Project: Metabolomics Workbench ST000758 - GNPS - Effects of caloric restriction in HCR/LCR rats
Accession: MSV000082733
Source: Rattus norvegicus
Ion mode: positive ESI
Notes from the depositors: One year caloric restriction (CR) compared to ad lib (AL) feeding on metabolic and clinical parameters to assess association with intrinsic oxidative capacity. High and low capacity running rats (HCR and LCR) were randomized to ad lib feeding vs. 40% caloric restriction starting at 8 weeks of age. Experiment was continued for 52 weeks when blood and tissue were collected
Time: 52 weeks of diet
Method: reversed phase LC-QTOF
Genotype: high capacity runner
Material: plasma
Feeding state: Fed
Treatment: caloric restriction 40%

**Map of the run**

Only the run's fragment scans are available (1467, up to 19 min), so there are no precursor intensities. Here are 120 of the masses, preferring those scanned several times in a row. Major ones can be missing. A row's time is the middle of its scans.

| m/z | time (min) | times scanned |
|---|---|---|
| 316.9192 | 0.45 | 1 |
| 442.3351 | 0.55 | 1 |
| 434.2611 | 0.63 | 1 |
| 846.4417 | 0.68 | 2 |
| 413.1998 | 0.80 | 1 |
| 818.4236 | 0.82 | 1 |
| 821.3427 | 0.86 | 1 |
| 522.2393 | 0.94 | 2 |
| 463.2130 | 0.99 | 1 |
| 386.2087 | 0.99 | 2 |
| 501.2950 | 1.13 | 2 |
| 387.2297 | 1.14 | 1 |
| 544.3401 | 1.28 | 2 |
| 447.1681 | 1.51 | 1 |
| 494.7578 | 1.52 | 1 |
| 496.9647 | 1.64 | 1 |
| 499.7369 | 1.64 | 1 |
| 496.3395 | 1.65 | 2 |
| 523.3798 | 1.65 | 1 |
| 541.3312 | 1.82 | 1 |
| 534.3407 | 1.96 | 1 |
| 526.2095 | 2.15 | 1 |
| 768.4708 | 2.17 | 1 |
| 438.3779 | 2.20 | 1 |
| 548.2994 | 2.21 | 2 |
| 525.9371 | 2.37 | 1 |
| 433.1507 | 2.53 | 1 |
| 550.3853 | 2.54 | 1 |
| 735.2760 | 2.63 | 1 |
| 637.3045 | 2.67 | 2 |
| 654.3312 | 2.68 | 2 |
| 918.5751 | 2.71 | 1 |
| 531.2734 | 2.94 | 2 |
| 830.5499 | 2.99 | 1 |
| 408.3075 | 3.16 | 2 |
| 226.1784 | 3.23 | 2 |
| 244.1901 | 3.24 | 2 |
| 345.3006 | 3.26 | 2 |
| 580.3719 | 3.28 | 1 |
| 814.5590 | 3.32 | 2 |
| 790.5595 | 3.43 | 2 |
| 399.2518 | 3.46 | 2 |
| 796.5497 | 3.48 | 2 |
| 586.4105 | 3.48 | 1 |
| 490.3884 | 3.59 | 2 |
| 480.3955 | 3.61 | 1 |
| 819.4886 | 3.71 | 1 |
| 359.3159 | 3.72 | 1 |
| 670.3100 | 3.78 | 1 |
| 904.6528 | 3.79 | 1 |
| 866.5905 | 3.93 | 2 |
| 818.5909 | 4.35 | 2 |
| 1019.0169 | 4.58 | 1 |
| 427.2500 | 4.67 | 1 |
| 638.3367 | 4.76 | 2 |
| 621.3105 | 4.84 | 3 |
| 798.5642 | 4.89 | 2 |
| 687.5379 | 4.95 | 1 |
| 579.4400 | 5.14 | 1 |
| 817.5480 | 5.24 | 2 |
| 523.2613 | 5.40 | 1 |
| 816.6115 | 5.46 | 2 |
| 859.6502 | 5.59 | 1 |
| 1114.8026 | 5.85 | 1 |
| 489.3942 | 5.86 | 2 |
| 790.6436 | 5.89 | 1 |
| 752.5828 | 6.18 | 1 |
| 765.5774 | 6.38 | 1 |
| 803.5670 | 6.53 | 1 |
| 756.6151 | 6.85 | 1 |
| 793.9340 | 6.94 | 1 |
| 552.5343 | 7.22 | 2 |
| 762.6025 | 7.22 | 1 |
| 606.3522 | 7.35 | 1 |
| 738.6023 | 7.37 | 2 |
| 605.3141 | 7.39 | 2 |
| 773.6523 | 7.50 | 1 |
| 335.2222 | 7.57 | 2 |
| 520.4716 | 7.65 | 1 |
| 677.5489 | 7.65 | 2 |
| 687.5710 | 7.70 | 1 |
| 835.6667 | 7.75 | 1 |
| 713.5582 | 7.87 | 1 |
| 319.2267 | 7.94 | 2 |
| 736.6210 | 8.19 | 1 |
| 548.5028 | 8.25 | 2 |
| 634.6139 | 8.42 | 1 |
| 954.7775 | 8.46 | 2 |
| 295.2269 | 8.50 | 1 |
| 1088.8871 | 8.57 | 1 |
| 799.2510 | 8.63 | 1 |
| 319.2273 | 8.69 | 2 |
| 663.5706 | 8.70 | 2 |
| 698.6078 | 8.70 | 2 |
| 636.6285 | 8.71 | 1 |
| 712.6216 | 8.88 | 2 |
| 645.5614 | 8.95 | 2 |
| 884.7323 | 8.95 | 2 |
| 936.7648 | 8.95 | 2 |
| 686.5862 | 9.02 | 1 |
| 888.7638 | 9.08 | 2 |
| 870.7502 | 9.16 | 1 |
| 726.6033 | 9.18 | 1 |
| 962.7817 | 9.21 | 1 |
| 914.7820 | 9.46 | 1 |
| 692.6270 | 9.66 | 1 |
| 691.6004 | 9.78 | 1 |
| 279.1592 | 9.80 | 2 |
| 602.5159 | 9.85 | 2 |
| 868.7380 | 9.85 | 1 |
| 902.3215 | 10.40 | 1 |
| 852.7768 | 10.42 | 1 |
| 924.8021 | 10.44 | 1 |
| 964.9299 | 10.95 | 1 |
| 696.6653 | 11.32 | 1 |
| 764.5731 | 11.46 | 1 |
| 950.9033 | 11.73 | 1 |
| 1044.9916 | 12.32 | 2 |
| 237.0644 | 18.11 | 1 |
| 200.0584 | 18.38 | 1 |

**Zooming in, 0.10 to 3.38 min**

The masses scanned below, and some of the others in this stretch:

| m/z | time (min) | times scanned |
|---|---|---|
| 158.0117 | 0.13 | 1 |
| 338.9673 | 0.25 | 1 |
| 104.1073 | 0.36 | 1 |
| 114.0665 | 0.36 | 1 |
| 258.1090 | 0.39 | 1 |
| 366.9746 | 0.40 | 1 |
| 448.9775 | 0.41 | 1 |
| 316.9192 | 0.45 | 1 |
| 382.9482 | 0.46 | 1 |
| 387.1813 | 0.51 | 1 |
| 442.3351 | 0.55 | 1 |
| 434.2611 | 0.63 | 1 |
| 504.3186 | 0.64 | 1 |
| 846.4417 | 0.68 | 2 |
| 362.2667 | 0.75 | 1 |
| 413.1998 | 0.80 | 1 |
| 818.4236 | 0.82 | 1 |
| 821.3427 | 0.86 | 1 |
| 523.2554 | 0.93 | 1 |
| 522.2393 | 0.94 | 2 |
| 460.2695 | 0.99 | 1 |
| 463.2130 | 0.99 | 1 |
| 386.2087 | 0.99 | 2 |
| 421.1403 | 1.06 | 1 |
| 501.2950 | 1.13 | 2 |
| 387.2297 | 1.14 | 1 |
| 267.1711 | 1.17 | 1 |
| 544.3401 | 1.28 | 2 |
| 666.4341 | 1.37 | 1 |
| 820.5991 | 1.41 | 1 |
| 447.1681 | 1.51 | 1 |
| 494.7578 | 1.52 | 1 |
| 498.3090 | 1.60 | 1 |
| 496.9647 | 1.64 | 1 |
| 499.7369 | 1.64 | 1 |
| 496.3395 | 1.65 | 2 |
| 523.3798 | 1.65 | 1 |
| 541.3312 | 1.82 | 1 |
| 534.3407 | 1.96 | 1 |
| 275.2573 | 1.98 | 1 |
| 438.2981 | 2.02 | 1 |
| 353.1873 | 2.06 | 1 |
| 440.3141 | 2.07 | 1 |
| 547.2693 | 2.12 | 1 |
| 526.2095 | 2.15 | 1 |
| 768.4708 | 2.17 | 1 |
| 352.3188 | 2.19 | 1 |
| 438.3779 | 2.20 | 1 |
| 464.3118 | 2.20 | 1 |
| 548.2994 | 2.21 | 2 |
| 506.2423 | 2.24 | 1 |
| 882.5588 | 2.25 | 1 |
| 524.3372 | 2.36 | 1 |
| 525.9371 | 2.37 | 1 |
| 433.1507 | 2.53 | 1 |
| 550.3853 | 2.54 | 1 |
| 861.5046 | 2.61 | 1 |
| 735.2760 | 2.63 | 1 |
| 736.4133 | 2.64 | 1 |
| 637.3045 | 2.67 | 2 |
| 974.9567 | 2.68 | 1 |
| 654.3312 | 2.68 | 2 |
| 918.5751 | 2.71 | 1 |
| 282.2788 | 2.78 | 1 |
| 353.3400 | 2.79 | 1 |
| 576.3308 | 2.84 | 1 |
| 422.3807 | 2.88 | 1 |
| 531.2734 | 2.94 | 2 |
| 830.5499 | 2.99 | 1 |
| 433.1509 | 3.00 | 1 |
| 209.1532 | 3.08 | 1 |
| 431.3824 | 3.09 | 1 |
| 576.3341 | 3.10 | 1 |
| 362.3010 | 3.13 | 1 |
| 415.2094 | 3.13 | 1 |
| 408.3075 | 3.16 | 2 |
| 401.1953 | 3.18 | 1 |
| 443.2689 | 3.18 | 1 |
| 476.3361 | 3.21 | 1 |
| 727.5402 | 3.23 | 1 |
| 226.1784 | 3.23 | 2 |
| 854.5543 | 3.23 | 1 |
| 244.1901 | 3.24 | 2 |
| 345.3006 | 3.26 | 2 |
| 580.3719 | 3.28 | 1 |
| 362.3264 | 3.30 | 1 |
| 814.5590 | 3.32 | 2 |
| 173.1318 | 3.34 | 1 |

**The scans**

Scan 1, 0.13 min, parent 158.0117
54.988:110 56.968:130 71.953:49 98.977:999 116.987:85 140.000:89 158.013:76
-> Likely inorganic or metal-containing ion.

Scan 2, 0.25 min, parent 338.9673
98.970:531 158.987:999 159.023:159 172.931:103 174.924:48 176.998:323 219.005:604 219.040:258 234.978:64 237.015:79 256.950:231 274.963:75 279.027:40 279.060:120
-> Likely inorganic or metal-containing ion.

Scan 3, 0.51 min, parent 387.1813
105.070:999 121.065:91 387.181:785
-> Likely formula C22H26O6 ([M+H]+, ion C22H27O6+).
Structure candidates for C22H26O6 [M+H]+, most likely first:
  0.51 Cc1ccc(C2OC3COC(c4ccc(C)cc4)OC3C(C(O)CO)O2)cc1
  0.05 Cc1ccc(C2OCC(C3OC(c4ccc(C)cc4)OC3C(O)CO)O2)cc1
  0.04 Cc1ccc(C2OCC(C(O)C(O)C3COC(c4ccc(C)cc4)O3)O2)cc1
  0.40 not listed
Peaks:
  105.070 = C8H9+
  121.065 = C8H9O+
  387.181 = C22H27O6+ precursor

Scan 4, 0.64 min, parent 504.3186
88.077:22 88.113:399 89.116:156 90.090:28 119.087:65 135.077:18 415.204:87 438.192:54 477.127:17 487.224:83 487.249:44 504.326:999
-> Small ions: 119.087 C9H11+, 88.113 C5H14N+.

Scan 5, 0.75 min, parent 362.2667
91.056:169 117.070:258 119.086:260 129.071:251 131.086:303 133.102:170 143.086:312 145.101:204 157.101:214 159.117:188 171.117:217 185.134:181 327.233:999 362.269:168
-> Best ion formula, uncertain: C22H36NO3+.
Peaks:
  117.070 = C9H9+
  119.086 = C9H11+
  131.086 = C10H11+
  133.102 = C10H13+
  143.086 = C11H11+
  145.101 = C11H13+
  157.101 = C12H13+
  159.117 = C12H15+
  171.117 = C13H15+
  185.134 = C14H17+
  327.233 = C22H31O2+ (loss of H2O + NH3)
  362.269 = C22H36NO3+ precursor

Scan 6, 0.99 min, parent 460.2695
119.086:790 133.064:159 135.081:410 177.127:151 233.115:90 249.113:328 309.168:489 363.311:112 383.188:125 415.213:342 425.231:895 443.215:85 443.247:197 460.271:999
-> Likely formula C26H34O6 ([M+NH4]+, ion C26H38NO6+).
Peaks:
  119.086 = C9H11+
  135.081 = C9H11O+
  177.127 = C12H17O+
  249.113 = C14H17O4+
  383.188 = C23H27O5+
  415.213 = C24H31O6+ (loss of C2H7N)
  425.231 = C26H33O5+ (loss of H2O + NH3)
  460.271 = C26H38NO6+ precursor

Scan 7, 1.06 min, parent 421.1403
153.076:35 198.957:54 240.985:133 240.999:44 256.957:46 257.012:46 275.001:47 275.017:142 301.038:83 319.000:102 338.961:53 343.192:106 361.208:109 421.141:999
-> Best ion formula, uncertain: C23H26KO5+. Another ion of the same compound would help confirm this.

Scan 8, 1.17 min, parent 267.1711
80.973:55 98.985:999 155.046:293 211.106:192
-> Ranked ion formulas (unconfirmed): C12H28O4P+, score 0.30. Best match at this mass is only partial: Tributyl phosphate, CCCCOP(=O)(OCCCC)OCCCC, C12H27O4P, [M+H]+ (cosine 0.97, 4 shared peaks).

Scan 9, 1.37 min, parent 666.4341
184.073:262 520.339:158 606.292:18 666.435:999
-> Ranked ion formulas (unconfirmed): C33H65NO10P+, score 0.33.

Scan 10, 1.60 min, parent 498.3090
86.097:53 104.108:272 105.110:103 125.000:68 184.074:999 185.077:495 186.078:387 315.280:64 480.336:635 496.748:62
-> Small ions: 104.108 C5H14NO+, 86.097 C5H12N+.

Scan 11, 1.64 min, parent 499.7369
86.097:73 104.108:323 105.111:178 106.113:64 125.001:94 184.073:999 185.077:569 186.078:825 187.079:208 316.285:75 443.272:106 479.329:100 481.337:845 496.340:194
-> Small ions: 104.108 C5H14NO+, 86.097 C5H12N+.

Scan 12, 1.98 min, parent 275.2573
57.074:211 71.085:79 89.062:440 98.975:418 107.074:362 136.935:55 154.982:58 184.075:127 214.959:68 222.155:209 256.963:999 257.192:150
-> Best ion formula, uncertain: C16H35O3+. This spectrum alone may not be enough to confirm it. Some main peaks are unassigned, so the spectrum may be mixed.

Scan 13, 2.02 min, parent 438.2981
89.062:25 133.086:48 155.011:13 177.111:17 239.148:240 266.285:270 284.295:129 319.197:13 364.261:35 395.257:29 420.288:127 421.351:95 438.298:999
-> Lipid LPE O-16:1 (C21H44NO6P, [M+H]+); chains and positions are not fixed.
Peaks:
  155.011 = C3H8O5P+
  266.285 = C18H36N+
  284.295 = C18H38NO+
  364.261 = C18H39NO4P+ (loss of C3H6O2)
  395.257 = C19H40O6P+ (loss of C2H5N)
  420.288 = C21H43NO5P+ (loss of H2O)
  438.298 = C21H45NO6P+ precursor

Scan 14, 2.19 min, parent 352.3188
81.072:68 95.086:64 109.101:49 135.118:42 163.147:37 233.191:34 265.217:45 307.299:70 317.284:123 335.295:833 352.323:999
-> Ion formula C22H42NO2+; adduct and structure open.
Peaks:
  95.086 = C7H11+
  109.101 = C8H13+
  135.118 = C10H15+
  265.217 = C17H29O2+ (loss of C5H13N)
  307.299 = C21H39O+ (loss of CH3NO)
  317.284 = C22H37O+ (loss of H2O + NH3)
  335.295 = C22H39O2+ (loss of NH3)
  352.323 = C22H42NO2+ precursor

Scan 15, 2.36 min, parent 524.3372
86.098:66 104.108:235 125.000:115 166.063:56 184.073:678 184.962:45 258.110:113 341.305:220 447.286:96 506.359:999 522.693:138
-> Likely formula C25H50NO8P ([M+H]+, ion C25H51NO8P+).
Peaks:
  104.108 = C5H14NO+
  125.000 = C2H6O4P+
  166.063 = C5H13NO3P+
  184.073 = C5H15NO4P+
  258.110 = C8H21NO6P+
  341.305 = C21H41O3+
  447.286 = C23H44O6P+ (loss of C2H7NO2)

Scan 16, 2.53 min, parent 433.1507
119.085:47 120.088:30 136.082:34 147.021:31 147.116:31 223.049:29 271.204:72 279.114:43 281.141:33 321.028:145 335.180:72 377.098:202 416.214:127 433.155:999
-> Small ions: 119.085 C9H11+.

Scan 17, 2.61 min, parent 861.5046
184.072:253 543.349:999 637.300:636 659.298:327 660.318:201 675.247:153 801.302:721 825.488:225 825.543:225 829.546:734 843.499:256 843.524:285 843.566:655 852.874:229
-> Losses from the precursor: H2O to 843.499, 2 H2O to 825.488.

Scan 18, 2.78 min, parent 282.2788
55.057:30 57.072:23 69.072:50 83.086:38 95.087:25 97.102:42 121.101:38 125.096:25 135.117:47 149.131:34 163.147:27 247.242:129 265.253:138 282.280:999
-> Likely formula C18H35NO ([M+H]+, ion C18H36NO+). Class: Fatty Acyls.
Peaks:
  83.086 = C6H11+
  121.101 = C9H13+
  125.096 = C8H13O+
  135.117 = C10H15+
  247.242 = C18H31+ (loss of H2O + NH3)
  265.253 = C18H33O+ (loss of NH3)
  282.280 = C18H36NO+ precursor

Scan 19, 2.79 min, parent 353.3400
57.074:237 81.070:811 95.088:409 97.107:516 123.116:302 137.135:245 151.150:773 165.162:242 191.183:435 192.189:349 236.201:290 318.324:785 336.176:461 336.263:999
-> Small ions: 123.116 C9H15+, 81.070 C6H9+.

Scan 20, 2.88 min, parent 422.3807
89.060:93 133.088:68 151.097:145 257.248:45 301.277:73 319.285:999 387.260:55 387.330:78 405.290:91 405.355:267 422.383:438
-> Losses from the precursor: NH3 to 405.355. Small ions: 89.060 C4H9O2+.

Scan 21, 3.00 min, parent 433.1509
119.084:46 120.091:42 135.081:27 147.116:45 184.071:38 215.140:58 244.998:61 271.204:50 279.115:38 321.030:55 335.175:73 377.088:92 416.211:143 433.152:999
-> Losses from the precursor: C4H8 to 377.088, H3PO4 to 335.175. Small ions: 135.081 C9H11O+.

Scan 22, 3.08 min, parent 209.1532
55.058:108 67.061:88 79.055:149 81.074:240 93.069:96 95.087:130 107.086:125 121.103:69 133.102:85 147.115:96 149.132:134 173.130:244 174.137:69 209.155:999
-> Ion formula C13H21O2+; adduct and structure open. Another ion of the same compound would help confirm this.

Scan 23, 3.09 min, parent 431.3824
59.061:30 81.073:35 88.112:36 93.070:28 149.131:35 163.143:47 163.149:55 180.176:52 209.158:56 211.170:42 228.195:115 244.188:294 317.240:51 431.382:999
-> Small ions: 163.149 C12H19+, 93.070 C7H9+, 88.112 C5H14N+, 59.061 C2H7N2+.

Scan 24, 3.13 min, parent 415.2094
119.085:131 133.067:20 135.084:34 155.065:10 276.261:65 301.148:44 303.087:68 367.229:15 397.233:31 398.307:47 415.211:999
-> Best ion formula, uncertain: C22H32NaO6+.

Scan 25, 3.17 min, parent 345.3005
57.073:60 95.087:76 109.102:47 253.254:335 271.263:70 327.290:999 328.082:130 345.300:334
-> A weak lead: MG 17:0, C20H40O4, [M+H]+. A better scan would help confirm this.
Peaks:
  95.087 = C7H11+
  109.102 = C8H13+
  253.254 = C17H33O+ (loss of C3H8O3)
  271.263 = C17H35O2+ (loss of C3H6O2)
  327.290 = C20H39O3+ (loss of H2O)
  345.300 = C20H41O4+ precursor

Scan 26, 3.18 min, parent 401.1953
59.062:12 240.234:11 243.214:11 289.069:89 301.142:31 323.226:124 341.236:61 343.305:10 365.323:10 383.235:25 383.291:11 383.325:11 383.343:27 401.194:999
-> Best ion formula, uncertain: C21H30NaO6+.

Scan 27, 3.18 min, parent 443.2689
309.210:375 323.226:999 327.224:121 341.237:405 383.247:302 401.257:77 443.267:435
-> Losses from the precursor: C2H4O2 to 383.247. Ranked ion formulas (unconfirmed): C20H45O6P2+, score 0.26.

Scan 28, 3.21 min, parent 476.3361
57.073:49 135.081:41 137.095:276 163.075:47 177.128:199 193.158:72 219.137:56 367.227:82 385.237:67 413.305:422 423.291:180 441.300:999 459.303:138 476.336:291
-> Likely formula C28H42O5 ([M+NH4]+, ion C28H46NO5+).
Peaks:
  135.081 = C9H11O+
  163.075 = C10H11O2+
  177.128 = C12H17O+
  193.158 = C13H21O+
  413.305 = C27H41O3+ (loss of CH5NO2)
  423.291 = C28H39O3+ (loss of 2 H2O + NH3)
  441.300 = C28H41O4+ (loss of H2O + NH3)
  476.336 = C28H46NO5+ precursor

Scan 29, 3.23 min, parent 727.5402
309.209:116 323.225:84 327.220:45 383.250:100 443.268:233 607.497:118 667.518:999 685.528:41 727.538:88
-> Losses from the precursor: C2H4O2 to 667.518. Ranked ion formulas (unconfirmed): C40H76N2O7P+, score 0.14.

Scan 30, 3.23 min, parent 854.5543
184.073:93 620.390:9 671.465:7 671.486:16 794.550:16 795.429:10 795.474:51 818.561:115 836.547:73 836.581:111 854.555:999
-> Best ion formula, uncertain: C46H81NO11P+. A better scan would help confirm this.

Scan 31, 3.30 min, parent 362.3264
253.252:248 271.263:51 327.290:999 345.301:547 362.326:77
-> Appears at about the same time as scan 25, and together they fit one molecule, C20H40O4, as [M+H]+ there and [M+NH4]+ here. Likely the lipid MG 17:0 (C20H40O4, [M+NH4]+).
Peaks:
  253.252 = C17H33O+
  271.263 = C17H35O2+ (loss of C3H9NO2)
  327.290 = C20H39O3+ (loss of H2O + NH3)
  345.301 = C20H41O4+ (loss of NH3)
  362.326 = C20H44NO4+ precursor

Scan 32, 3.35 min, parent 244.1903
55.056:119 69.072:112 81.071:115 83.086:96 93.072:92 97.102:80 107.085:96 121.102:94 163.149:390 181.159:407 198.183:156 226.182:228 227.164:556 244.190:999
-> Ion formula C13H26NO3+; adduct and structure open. Class: Fatty Acyls.
Structure candidates for C13H25NO3 [M+H]+, most likely first:
  0.11 13-amino-13-oxotridecanoic acid, NC(=O)CCCCCCCCCCCC(=O)O (in silico)
  0.89 not listed
Peaks:
  81.071 = C6H9+
  83.086 = C6H11+
  97.102 = C7H13+
  107.085 = C8H11+
  121.102 = C9H13+
  163.149 = C12H19+
  181.159 = C12H21O+ (loss of CH5NO2)
  226.182 = C13H24NO2+ (loss of H2O)
  227.164 = C13H23O3+ (loss of NH3)
  244.190 = C13H26NO3+ precursor

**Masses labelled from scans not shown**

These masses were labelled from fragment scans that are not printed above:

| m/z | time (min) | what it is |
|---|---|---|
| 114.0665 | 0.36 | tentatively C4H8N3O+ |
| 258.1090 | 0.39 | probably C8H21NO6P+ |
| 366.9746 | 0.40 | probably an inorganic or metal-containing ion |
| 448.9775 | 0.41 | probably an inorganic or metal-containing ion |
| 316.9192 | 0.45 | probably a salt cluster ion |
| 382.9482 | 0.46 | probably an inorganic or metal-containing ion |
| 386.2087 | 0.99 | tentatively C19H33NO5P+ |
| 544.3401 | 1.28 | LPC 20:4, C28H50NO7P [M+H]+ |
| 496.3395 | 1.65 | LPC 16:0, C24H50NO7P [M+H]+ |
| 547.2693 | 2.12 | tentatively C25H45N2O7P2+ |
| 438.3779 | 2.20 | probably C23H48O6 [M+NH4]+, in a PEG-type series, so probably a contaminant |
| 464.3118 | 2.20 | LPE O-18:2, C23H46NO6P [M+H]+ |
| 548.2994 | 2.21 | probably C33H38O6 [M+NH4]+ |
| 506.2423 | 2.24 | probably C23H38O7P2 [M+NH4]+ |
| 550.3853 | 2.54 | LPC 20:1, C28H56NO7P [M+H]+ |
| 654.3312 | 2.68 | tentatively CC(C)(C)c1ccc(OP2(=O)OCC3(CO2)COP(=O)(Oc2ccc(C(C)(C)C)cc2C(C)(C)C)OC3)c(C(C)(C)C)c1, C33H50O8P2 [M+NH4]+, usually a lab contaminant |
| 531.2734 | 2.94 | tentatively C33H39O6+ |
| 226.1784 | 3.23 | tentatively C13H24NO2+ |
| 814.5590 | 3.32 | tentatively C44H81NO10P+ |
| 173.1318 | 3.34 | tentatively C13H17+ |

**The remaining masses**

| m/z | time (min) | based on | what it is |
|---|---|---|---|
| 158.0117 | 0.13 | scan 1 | probably an inorganic or metal-containing ion |
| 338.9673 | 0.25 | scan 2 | probably an inorganic or metal-containing ion |
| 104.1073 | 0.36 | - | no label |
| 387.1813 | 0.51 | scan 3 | probably C22H26O6 [M+H]+ |
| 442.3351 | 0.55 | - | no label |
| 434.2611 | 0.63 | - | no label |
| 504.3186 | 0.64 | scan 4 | no label |
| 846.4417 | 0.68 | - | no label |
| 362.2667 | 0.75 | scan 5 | tentatively C22H36NO3+ |
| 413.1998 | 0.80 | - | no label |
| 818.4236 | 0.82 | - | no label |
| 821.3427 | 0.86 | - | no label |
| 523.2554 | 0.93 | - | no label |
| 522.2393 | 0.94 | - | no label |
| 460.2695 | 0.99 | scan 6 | probably C26H34O6 [M+NH4]+ |
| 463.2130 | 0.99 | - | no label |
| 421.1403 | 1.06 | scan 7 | tentatively C23H26KO5+ |
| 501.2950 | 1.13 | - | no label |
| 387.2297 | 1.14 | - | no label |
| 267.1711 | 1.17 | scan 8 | no label |
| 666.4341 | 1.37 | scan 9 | no label |
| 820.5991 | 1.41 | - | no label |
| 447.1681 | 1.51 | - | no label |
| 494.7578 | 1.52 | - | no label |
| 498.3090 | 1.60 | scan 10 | no label |
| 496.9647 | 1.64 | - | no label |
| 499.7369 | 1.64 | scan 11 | no label |
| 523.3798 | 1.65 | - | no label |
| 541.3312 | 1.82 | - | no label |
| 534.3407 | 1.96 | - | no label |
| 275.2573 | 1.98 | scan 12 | tentatively C16H35O3+ (the spectrum may be mixed) |
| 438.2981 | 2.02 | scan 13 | LPE O-16:1, C21H44NO6P [M+H]+ |
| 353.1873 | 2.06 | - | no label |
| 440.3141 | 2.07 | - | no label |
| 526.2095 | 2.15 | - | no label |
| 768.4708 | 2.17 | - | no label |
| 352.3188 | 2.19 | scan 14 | C22H42NO2+ |
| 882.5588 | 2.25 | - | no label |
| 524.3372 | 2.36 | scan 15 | probably C25H50NO8P [M+H]+ |
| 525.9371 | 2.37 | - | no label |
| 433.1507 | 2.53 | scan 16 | no label |
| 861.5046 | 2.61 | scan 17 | no label |
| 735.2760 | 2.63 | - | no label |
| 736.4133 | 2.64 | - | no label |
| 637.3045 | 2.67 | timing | probably [M+H]+ of the molecule that gives 654.3312 (C33H50O8P2), usually a lab contaminant |
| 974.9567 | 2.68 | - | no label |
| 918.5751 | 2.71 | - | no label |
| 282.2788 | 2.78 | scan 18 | probably C18H35NO [M+H]+ |
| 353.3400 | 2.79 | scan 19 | no label |
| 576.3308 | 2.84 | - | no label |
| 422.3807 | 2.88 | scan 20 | no label |
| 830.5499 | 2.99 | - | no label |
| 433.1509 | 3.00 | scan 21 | no label |
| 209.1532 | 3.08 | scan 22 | probably C13H21O2+ |
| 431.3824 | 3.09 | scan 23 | no label |
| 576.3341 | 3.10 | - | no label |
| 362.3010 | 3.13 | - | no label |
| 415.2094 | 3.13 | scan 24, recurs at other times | tentatively C22H32NaO6+ (perhaps background, or a peak's tail) |
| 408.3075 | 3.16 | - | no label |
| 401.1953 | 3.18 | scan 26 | tentatively C21H30NaO6+ |
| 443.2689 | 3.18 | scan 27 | no label |
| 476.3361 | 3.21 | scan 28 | probably C28H42O5 [M+NH4]+ |
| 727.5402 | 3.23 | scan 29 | no label |
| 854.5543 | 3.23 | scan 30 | tentatively C46H81NO11P+ |
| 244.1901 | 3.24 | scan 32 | C13H26NO3+ |
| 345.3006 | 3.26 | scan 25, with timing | probably [M+H]+ of the molecule that gives 362.3264 (likely MG 17:0) |
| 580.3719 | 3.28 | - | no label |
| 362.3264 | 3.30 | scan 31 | likely MG 17:0, C20H40O4 [M+NH4]+ |

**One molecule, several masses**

- At 2.68 min, 2 masses probably come from one molecule, tentatively CC(C)(C)c1ccc(OP2(=O)OCC3(CO2)COP(=O)(Oc2ccc(C(C)(C)C)cc2C(C)(C)C)OC3)c(C(C)(C)C)c1 (C33H50O8P2), usually a lab contaminant: 654.3312 [M+NH4]+ and 637.3045 [M+H]+.
- At 3.30 min, 2 masses probably come from one molecule, likely MG 17:0 (C20H40O4): 362.3264 [M+NH4]+ and 345.3006 [M+H]+.